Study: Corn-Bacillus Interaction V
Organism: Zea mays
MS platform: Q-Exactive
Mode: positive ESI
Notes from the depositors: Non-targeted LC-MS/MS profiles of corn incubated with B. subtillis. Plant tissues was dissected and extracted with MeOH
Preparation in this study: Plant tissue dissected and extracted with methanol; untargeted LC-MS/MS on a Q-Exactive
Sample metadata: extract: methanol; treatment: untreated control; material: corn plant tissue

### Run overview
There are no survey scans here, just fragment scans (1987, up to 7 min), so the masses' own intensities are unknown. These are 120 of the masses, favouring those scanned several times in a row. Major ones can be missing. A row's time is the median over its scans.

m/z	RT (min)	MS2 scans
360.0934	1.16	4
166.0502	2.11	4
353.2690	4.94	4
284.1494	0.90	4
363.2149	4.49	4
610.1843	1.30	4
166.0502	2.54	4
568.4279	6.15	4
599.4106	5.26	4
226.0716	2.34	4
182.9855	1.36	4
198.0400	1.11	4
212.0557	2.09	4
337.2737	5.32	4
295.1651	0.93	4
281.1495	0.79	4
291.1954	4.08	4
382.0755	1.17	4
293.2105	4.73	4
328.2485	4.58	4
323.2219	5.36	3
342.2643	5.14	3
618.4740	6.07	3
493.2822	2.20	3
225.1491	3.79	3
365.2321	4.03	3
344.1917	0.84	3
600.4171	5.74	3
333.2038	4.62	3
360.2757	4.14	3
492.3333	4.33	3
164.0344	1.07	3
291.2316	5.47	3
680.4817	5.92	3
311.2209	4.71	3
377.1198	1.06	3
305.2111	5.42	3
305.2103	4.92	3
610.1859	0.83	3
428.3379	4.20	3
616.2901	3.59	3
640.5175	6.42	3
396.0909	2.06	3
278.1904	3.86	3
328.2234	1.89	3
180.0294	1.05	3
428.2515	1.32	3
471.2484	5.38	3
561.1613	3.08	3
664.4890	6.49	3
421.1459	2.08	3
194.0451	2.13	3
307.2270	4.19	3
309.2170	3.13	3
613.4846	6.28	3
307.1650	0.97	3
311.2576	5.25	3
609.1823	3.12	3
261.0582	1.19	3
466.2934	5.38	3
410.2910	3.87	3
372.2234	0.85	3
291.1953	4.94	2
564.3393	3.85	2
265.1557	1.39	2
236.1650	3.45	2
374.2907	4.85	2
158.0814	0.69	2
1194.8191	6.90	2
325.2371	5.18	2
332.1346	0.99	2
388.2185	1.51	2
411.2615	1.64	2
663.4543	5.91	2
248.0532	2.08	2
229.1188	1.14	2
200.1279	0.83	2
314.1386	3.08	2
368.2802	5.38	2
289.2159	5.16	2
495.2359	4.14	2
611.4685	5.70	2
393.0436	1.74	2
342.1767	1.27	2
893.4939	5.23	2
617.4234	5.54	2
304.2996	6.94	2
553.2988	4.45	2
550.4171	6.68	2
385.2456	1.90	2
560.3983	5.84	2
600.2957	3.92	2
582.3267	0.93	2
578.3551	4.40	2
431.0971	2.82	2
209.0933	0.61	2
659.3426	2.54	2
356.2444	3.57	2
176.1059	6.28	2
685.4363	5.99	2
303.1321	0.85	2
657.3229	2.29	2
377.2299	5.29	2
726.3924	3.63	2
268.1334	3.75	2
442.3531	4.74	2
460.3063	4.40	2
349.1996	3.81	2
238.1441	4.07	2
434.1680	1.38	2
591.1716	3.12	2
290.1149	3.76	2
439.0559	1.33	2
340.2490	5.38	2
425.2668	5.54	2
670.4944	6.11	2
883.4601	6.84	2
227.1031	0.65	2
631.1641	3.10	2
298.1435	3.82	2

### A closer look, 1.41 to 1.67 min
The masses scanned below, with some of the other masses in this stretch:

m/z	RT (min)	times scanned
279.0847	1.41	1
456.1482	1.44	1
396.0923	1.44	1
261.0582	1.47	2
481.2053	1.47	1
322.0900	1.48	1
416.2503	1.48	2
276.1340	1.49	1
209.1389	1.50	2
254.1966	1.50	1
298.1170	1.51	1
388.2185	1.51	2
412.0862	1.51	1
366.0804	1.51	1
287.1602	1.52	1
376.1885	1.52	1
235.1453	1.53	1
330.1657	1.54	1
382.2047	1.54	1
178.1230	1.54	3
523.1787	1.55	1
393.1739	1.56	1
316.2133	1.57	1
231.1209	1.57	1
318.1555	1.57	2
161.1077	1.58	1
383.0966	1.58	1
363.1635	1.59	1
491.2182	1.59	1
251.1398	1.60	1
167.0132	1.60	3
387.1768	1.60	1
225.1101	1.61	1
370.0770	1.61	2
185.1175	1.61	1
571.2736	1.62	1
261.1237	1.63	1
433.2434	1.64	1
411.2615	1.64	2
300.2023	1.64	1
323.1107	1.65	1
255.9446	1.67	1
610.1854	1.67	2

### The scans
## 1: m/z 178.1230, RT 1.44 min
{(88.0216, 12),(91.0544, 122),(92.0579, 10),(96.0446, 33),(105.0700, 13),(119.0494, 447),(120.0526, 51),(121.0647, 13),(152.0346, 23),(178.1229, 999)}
Ion formula C11H16NO+; adduct and structure open. Confidence 1.00.
Fragment ions:
- 178.1229 precursor
- 119.0494 C8H7O+ loss of C3H9N
- 96.0446 C5H6NO+ loss of C6H10
- 91.0544 C7H7+ loss of C4H9NO

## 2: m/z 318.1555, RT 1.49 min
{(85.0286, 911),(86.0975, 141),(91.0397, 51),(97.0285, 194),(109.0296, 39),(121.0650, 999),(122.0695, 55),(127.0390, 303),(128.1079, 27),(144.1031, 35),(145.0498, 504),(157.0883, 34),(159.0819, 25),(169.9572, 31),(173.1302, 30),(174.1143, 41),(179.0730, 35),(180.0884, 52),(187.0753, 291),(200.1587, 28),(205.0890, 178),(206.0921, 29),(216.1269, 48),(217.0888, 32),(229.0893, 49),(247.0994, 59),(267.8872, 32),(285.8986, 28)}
[M+NH4]+ of C14H20O7; a weak lead is Salidroside, OCC1OC(OCCc2ccc(O)cc2)C(O)C(O)C1O or something close to it. Confidence 0.67. Class: Organooxygen compounds.
Fragment ions:
- 187.0753 C12H11O2+
- 145.0498 C6H9O4+
- 127.0390 C6H7O3+
- 121.0650 C8H9O+
- 97.0285 C5H5O2+
- 91.0397 C3H7O3+
- 85.0286 C4H5O2+

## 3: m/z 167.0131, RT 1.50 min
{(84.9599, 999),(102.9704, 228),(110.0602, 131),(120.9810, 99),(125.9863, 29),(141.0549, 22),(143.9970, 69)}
Likely inorganic or metal-containing ion. Confidence 0.80.

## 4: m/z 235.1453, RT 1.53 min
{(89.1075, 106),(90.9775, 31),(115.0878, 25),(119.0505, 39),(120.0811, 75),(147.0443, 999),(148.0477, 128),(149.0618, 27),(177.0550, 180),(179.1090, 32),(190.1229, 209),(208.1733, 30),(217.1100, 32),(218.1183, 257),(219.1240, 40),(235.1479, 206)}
[M+H]+ of C13H18N2O2, probably Coumaroyl putrescin, NCCCCNC(=O)C=Cc1ccc(O)cc1. Confidence 0.75. Class: Cinnamic acids and derivatives.
Fragment ions:
- 218.1183 C13H16NO2+ loss of NH3
- 190.1229 C12H16NO+ loss of CH3NO
- 147.0443 C9H7O2+ coumaroyl acylium
- 120.0811 C8H10N+
- 89.1075 C4H13N2+
Ranked candidates for C13H18N2O2 [M+H]+:
- Coumaroyl putrescin, NCCCCNC(=O)C=Cc1ccc(O)cc1 75%
- something else 25%

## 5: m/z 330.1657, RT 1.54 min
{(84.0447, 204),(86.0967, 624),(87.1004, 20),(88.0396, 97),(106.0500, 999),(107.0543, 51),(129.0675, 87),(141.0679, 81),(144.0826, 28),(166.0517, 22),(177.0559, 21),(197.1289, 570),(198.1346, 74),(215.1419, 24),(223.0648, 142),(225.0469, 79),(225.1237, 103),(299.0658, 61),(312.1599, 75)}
Ion formula C14H24N3O6+; adduct and structure open. Confidence 1.00. Class: Carboxylic acids and derivatives.
Fragment ions:
- 225.1237 C11H17N2O3+
- 197.1289 C10H17N2O2+
- 106.0500 C3H8NO3+
- 88.0396 C3H6NO2+
- 86.0967 C5H12N+
- 84.0447 C4H6NO+
Ranked candidates:
- Glu-Leu-Ser, CC(C)CC(NC(=O)C(N)CCC(=O)O)C(=O)NC(CO)C(=O)O as [M+H-H2O]+ 12%
- CC(C)CC(NC(=O)C1CCC(=O)N1)C(=O)NC(CO)C(=O)O as [M+H]+ (in silico) 7%
- Glu-Ile-Ser, CCC(C)C(NC(=O)C(N)CCC(=O)O)C(=O)NC(CO)C(=O)O as [M+H-H2O]+ 4%
- something else 77%

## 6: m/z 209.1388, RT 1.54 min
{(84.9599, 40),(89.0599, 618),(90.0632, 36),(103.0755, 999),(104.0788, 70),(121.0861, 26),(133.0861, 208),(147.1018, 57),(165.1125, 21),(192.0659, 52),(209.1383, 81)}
[M+H]+ of C9H20O5, probably COCCOCCOCCOCCO. Confidence 0.82. Class: Organooxygen compounds.
Fragment ions:
- 209.1383 precursor
- 147.1018 C7H15O3+ loss of C2H6O2
- 133.0861 C6H13O3+ loss of C3H8O2
- 103.0755 C5H11O2+
- 89.0599 C4H9O2+
Ranked candidates for C9H20O5 [M+H]+:
- COCCOCCOCCOCCO 82%
- something else 18%

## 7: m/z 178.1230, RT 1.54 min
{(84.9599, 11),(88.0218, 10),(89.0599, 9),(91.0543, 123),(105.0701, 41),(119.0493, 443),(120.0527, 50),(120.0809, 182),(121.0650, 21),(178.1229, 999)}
Ion formula C11H16NO+; adduct and structure open. Confidence 1.00.
Fragment ions:
- 178.1229 precursor
- 121.0650 C8H9O+ loss of C3H7N
- 120.0809 C8H10N+ loss of C3H6O
- 119.0493 C8H7O+ loss of C3H9N
- 105.0701 C8H9+ loss of C3H7NO
- 91.0543 C7H7+ loss of C4H9NO
Ranked candidates:
- (2-formylphenyl)methyl-trimethylazanium, C[N+](C)(C)Cc1ccccc1C=O as [M]+ 20%
- trimethyl-(4-methylbenzoyl)azanium, Cc1ccc(C(=O)[N+](C)(C)C)cc1 as [M]+ 15%
- 3-methyl-N-propylbenzamide, CCCNC(=O)c1cccc(C)c1 as [M+H]+ 3%
- something else 62%

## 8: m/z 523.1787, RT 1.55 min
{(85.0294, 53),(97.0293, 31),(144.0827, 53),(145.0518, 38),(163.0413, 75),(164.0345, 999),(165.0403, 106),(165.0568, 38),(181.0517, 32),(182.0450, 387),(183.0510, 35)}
[M+NH4]+ of C20H27NO14; probably DIBOA + O-Hex-Hex, O=C1C(OC2OC(CO)C(OC3OC(CO)C(O)C(O)C3O)C(O)C2O)Oc2ccccc2N1O or a near isomer. Confidence 0.90. Class: Benzoxazines.
Fragment ions:
- 182.0450 C8H8NO4+
- 164.0345 C8H6NO3+
- 85.0294 C4H5O2+
Ranked candidates for C20H27NO14 [M+NH4]+:
- DIBOA + O-Hex-Hex, O=C1C(OC2OC(CO)C(OC3OC(CO)C(O)C(O)C3O)C(O)C2O)Oc2ccccc2N1O 37%
- O=C1C(OC2OC(COC3OC(CO)C(O)C(O)C3O)C(O)C(O)C2O)Oc2ccccc2N1O (in silico) 3%
- something else 60%

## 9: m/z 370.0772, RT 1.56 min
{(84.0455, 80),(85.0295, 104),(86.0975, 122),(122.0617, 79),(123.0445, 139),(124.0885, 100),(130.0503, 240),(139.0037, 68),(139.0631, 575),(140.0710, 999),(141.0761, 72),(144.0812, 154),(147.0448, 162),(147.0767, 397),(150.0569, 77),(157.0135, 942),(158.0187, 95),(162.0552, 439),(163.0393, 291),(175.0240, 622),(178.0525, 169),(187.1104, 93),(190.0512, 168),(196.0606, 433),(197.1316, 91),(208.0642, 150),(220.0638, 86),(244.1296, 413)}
Likely formula C15H15NO10 ([M+H]+, ion C15H16NO10+). A better scan would help confirm this. Confidence 0.73.
Fragment ions:
- 196.0606 C9H10NO4+
- 190.0512 C10H8NO3+
- 175.0240 C6H7O6+
- 163.0393 C9H7O3+
- 162.0552 C9H8NO2+
- 157.0135 C6H5O5+
- 147.0448 C9H7O2+
- 144.0812 C10H10N+
- 140.0710 C7H10NO2+
- 139.0631 C7H9NO2+•
- 130.0503 C5H8NO3+
- 123.0445 C7H7O2+
- 85.0295 C4H5O2+

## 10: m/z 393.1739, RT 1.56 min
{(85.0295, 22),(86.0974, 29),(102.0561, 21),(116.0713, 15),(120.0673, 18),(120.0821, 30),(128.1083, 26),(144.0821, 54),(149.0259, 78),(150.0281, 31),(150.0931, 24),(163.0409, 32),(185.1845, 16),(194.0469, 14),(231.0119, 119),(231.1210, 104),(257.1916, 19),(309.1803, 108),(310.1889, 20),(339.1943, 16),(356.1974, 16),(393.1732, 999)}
Losses from the precursor: C6H10O5 to 231.1210. Fragments with one fitting formula: 116.0713 C5H10NO2+, 86.0974 C5H12N+. No formula scored well. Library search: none.

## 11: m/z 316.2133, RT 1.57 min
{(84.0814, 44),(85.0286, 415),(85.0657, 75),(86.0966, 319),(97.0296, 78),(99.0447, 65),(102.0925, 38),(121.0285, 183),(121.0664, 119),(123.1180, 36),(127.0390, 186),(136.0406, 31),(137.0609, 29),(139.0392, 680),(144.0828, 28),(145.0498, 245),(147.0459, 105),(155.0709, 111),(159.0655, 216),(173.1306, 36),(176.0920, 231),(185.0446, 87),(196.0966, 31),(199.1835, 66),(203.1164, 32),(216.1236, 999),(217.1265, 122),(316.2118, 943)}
Tentative composition C16H30NO5+. Confidence 0.71.
Fragment ions:
- 316.2118 precursor
- 216.1236 C10H18NO4+
- 176.0920 C7H14NO4+
- 159.0655 C7H11O4+
- 155.0709 C8H11O3+
- 145.0498 C6H9O4+
- 139.0392 C7H7O3+
- 127.0390 C6H7O3+
- 121.0285 C7H5O2+
- 99.0447 C5H7O2+
- 86.0966 C5H12N+
- 85.0657 C5H9O+
- 85.0286 C4H5O2+
- 84.0814 C5H10N+
Ranked candidates for C16H29NO5 [M+H]+:
- COC(=O)CCC(=O)OCCN1C(C)(C)CC(O)CC1(C)C 13%
- C=C(CC(=O)OC)OOCCN1C(C)(C)CC(O)CC1(C)C 3%
- something else 84%

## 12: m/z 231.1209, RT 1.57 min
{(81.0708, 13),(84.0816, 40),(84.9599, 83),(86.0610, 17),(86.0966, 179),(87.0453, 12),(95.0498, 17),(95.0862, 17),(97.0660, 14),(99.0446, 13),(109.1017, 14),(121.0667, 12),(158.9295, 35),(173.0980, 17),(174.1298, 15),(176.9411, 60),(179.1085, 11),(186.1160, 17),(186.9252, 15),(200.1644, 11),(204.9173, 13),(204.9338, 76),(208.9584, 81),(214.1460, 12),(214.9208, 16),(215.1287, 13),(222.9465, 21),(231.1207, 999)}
Appears at about the same time as scan 6, and the two masses fit one molecule, C9H20O5, as [M+H]+ there and [M+Na]+ here. Going by this scan only: Fragments with one fitting formula: 95.0862 C7H11+, 86.0966 C5H12N+, 86.0610 C4H8NO+, 84.0816 C5H10N+, 81.0708 C6H9+. No formula scored well. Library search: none.

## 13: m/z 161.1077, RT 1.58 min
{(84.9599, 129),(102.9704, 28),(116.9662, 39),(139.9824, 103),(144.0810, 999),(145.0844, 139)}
Likely formula C10H12N2 ([M+H]+, ion C10H13N2+). Confidence 0.98. Class: Indoles and derivatives.
Fragment ions:
- 144.0810 C10H10N+ loss of NH3
Ranked candidates for C10H12N2 [M+H]+:
- Tryptamine, NCCc1c[nH]c2ccccc12 38%
- 1-(1H-indol-3-yl)ethanamine, CC(N)c1c[nH]c2ccccc12 3%
- something else 59%

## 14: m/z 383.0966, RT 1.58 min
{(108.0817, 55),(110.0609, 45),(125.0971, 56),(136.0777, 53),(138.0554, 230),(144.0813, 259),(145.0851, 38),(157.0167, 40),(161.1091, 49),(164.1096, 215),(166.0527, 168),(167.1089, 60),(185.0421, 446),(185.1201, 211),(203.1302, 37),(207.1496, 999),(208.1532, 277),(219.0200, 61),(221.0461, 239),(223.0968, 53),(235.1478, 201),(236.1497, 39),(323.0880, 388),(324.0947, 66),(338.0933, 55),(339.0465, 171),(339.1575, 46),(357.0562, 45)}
Tentative composition C15H20NaO10+. A better scan would help confirm this. Much of the strong signal is not assigned to this ion.

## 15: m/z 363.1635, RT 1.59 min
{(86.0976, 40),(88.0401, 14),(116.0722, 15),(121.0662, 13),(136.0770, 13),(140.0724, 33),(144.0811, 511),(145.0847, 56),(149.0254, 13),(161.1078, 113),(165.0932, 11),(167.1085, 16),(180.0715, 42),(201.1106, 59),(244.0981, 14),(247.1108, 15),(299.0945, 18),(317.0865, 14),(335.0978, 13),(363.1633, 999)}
Losses from the precursor: C6H10O5 to 201.1106. Fragments with one fitting formula: 161.1078 C10H13N2+, 144.0811 C10H10N+. No formula scored well. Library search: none.

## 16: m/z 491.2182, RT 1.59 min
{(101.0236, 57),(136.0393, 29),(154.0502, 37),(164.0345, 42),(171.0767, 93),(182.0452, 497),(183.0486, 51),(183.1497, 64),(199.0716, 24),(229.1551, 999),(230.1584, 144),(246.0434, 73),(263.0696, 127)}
Ion formula C20H35N4O8S+; adduct and structure open. Confidence 0.98.
Fragment ions:
- 246.0434 C9H12NO5S+
- 229.1551 C11H21N2O3+
- 183.1497 C10H19N2O+
- 182.0452 C8H8NO4+
- 171.0767 C7H11N2O3+
- 164.0345 C8H6NO3+
- 101.0236 C4H5O3+

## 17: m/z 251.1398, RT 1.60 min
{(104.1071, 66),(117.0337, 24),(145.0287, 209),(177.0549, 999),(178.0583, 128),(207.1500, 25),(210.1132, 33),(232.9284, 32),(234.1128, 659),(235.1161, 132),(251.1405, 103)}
[M+H]+ of C13H18N2O3; best candidate, uncertain: COc1cc(C=CC(=O)NCCCN)ccc1O. Confidence 0.53.
Fragment ions:
- 251.1405 precursor
- 234.1128 C13H16NO3+ loss of NH3
- 177.0549 C10H9O3+ loss of C3H10N2
- 104.1071 C5H14NO+
Ranked candidates for C13H18N2O3 [M+H]+:
- COc1cc(C=CC(=O)NCCCN)ccc1O 53%
- COc1ccc(C=CC(=O)NCCCN)cc1O (in silico) 5%
- something else 42%

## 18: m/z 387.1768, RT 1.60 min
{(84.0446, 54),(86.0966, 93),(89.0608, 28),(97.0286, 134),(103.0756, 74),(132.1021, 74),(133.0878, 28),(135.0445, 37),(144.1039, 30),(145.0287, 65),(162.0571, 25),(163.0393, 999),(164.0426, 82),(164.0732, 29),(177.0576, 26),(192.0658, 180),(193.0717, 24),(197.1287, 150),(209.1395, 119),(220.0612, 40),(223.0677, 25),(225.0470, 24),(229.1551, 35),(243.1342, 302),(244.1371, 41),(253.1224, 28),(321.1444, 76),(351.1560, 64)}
Fragments with one fitting formula: 103.0756 C5H11O2+, 86.0966 C5H12N+, 84.0446 C4H6NO+. Formula candidates: C17H27N2O8+ 0.30. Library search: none.

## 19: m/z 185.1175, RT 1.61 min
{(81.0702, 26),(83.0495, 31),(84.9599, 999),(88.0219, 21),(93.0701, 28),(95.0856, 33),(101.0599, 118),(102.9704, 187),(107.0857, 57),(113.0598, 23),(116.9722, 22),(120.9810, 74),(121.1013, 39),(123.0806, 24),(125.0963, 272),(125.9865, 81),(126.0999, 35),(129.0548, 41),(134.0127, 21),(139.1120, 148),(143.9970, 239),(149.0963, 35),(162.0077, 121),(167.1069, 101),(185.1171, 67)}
Likely formula C10H16O3 ([M+H]+, ion C10H17O3+). Much of the strong signal is not assigned to this ion.

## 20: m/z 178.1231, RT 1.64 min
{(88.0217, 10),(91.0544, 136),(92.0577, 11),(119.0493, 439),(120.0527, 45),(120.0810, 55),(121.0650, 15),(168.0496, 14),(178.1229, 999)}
Ion formula C11H16NO+; adduct and structure open. Confidence 1.00.
Fragment ions:
- 178.1229 precursor
- 120.0810 C8H10N+ loss of C3H6O
- 119.0493 C8H7O+ loss of C3H9N
- 91.0544 C7H7+ loss of C4H9NO
Ranked candidates for C11H16NO [M]+:
- trimethyl(phenacyl)azanium, C[N+](C)(C)CC(=O)c1ccccc1 15%
- [(E)-2-(4-hydroxyphenyl)ethenyl]-trimethylazanium, C[N+](C)(C)C=Cc1ccc(O)cc1 5%
- trimethyl-(4-methylbenzoyl)azanium, Cc1ccc(C(=O)[N+](C)(C)C)cc1 3%
- something else 77%

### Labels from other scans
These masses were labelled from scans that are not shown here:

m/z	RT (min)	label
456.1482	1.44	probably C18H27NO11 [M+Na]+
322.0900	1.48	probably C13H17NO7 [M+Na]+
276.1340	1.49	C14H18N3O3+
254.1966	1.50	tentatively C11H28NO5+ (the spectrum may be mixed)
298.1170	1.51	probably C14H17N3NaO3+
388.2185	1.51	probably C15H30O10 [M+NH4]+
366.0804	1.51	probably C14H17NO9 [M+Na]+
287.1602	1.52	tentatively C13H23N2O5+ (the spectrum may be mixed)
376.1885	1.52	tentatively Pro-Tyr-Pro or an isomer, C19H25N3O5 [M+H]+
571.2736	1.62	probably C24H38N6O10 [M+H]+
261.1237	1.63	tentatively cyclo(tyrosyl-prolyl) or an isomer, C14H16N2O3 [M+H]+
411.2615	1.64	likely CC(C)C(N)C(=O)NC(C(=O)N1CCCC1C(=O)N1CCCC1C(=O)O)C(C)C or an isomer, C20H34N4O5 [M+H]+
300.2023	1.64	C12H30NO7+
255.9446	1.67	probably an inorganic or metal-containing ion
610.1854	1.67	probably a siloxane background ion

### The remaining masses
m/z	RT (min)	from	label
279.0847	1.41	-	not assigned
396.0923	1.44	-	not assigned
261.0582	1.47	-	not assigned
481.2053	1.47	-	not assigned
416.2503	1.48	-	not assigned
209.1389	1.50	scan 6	likely COCCOCCOCCOCCO, C9H20O5 [M+H]+, usually a lab contaminant
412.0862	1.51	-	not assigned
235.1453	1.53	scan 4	likely Coumaroyl putrescin, C13H18N2O2 [M+H]+
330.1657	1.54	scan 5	C14H24N3O6+
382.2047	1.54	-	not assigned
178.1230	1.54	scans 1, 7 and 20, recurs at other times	C11H16NO+ (perhaps background, or a peak's tail)
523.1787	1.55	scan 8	likely DIBOA + O-Hex-Hex or an isomer, C20H27NO14 [M+NH4]+
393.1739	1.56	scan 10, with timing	probably [M+Na]+ of the molecule that gives 388.2185 (C15H30O10)
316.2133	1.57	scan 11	tentatively C16H30NO5+
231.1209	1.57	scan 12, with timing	probably [M+Na]+ of the molecule that gives 209.1389 (likely COCCOCCOCCOCCO), usually a lab contaminant
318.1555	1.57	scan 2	tentatively Salidroside or an isomer, C14H20O7 [M+NH4]+
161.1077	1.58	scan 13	probably C10H12N2 [M+H]+
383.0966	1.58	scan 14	tentatively C15H20NaO10+ (the spectrum may be mixed)
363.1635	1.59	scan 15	not assigned
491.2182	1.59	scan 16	C20H35N4O8S+
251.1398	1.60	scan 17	tentatively COc1cc(C=CC(=O)NCCCN)ccc1O, C13H18N2O3 [M+H]+
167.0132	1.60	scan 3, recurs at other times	probably an inorganic or metal-containing ion (perhaps background, or a peak's tail)
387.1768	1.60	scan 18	not assigned
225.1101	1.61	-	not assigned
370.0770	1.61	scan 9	probably C15H15NO10 [M+H]+
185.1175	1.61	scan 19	probably C10H16O3 [M+H]+ (the spectrum may be mixed)
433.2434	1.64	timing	probably [M+Na]+ of the molecule that gives 411.2615 (C20H34N4O5)
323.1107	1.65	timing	probably [M+Na]+ of the molecule that gives 318.1555 (tentatively Salidroside or an isomer)

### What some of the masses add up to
- At 1.50 min, 2 masses probably come from one molecule, likely COCCOCCOCCOCCO (C9H20O5), usually a lab contaminant: 209.1389 [M+H]+ and 231.1209 [M+Na]+.
- At 1.51 min, 2 masses probably come from one molecule, C15H30O10: 388.2185 [M+NH4]+ and 393.1739 [M+Na]+.
- At 1.57 min, 2 masses probably come from one molecule, tentatively Salidroside or an isomer (C14H20O7): 318.1555 [M+NH4]+ and 323.1107 [M+Na]+.
- At 1.64 min, 2 masses probably come from one molecule, likely CC(C)C(N)C(=O)NC(C(=O)N1CCCC1C(=O)N1CCCC1C(=O)O)C(C)C or an isomer (C20H34N4O5): 411.2615 [M+H]+ and 433.2434 [M+Na]+.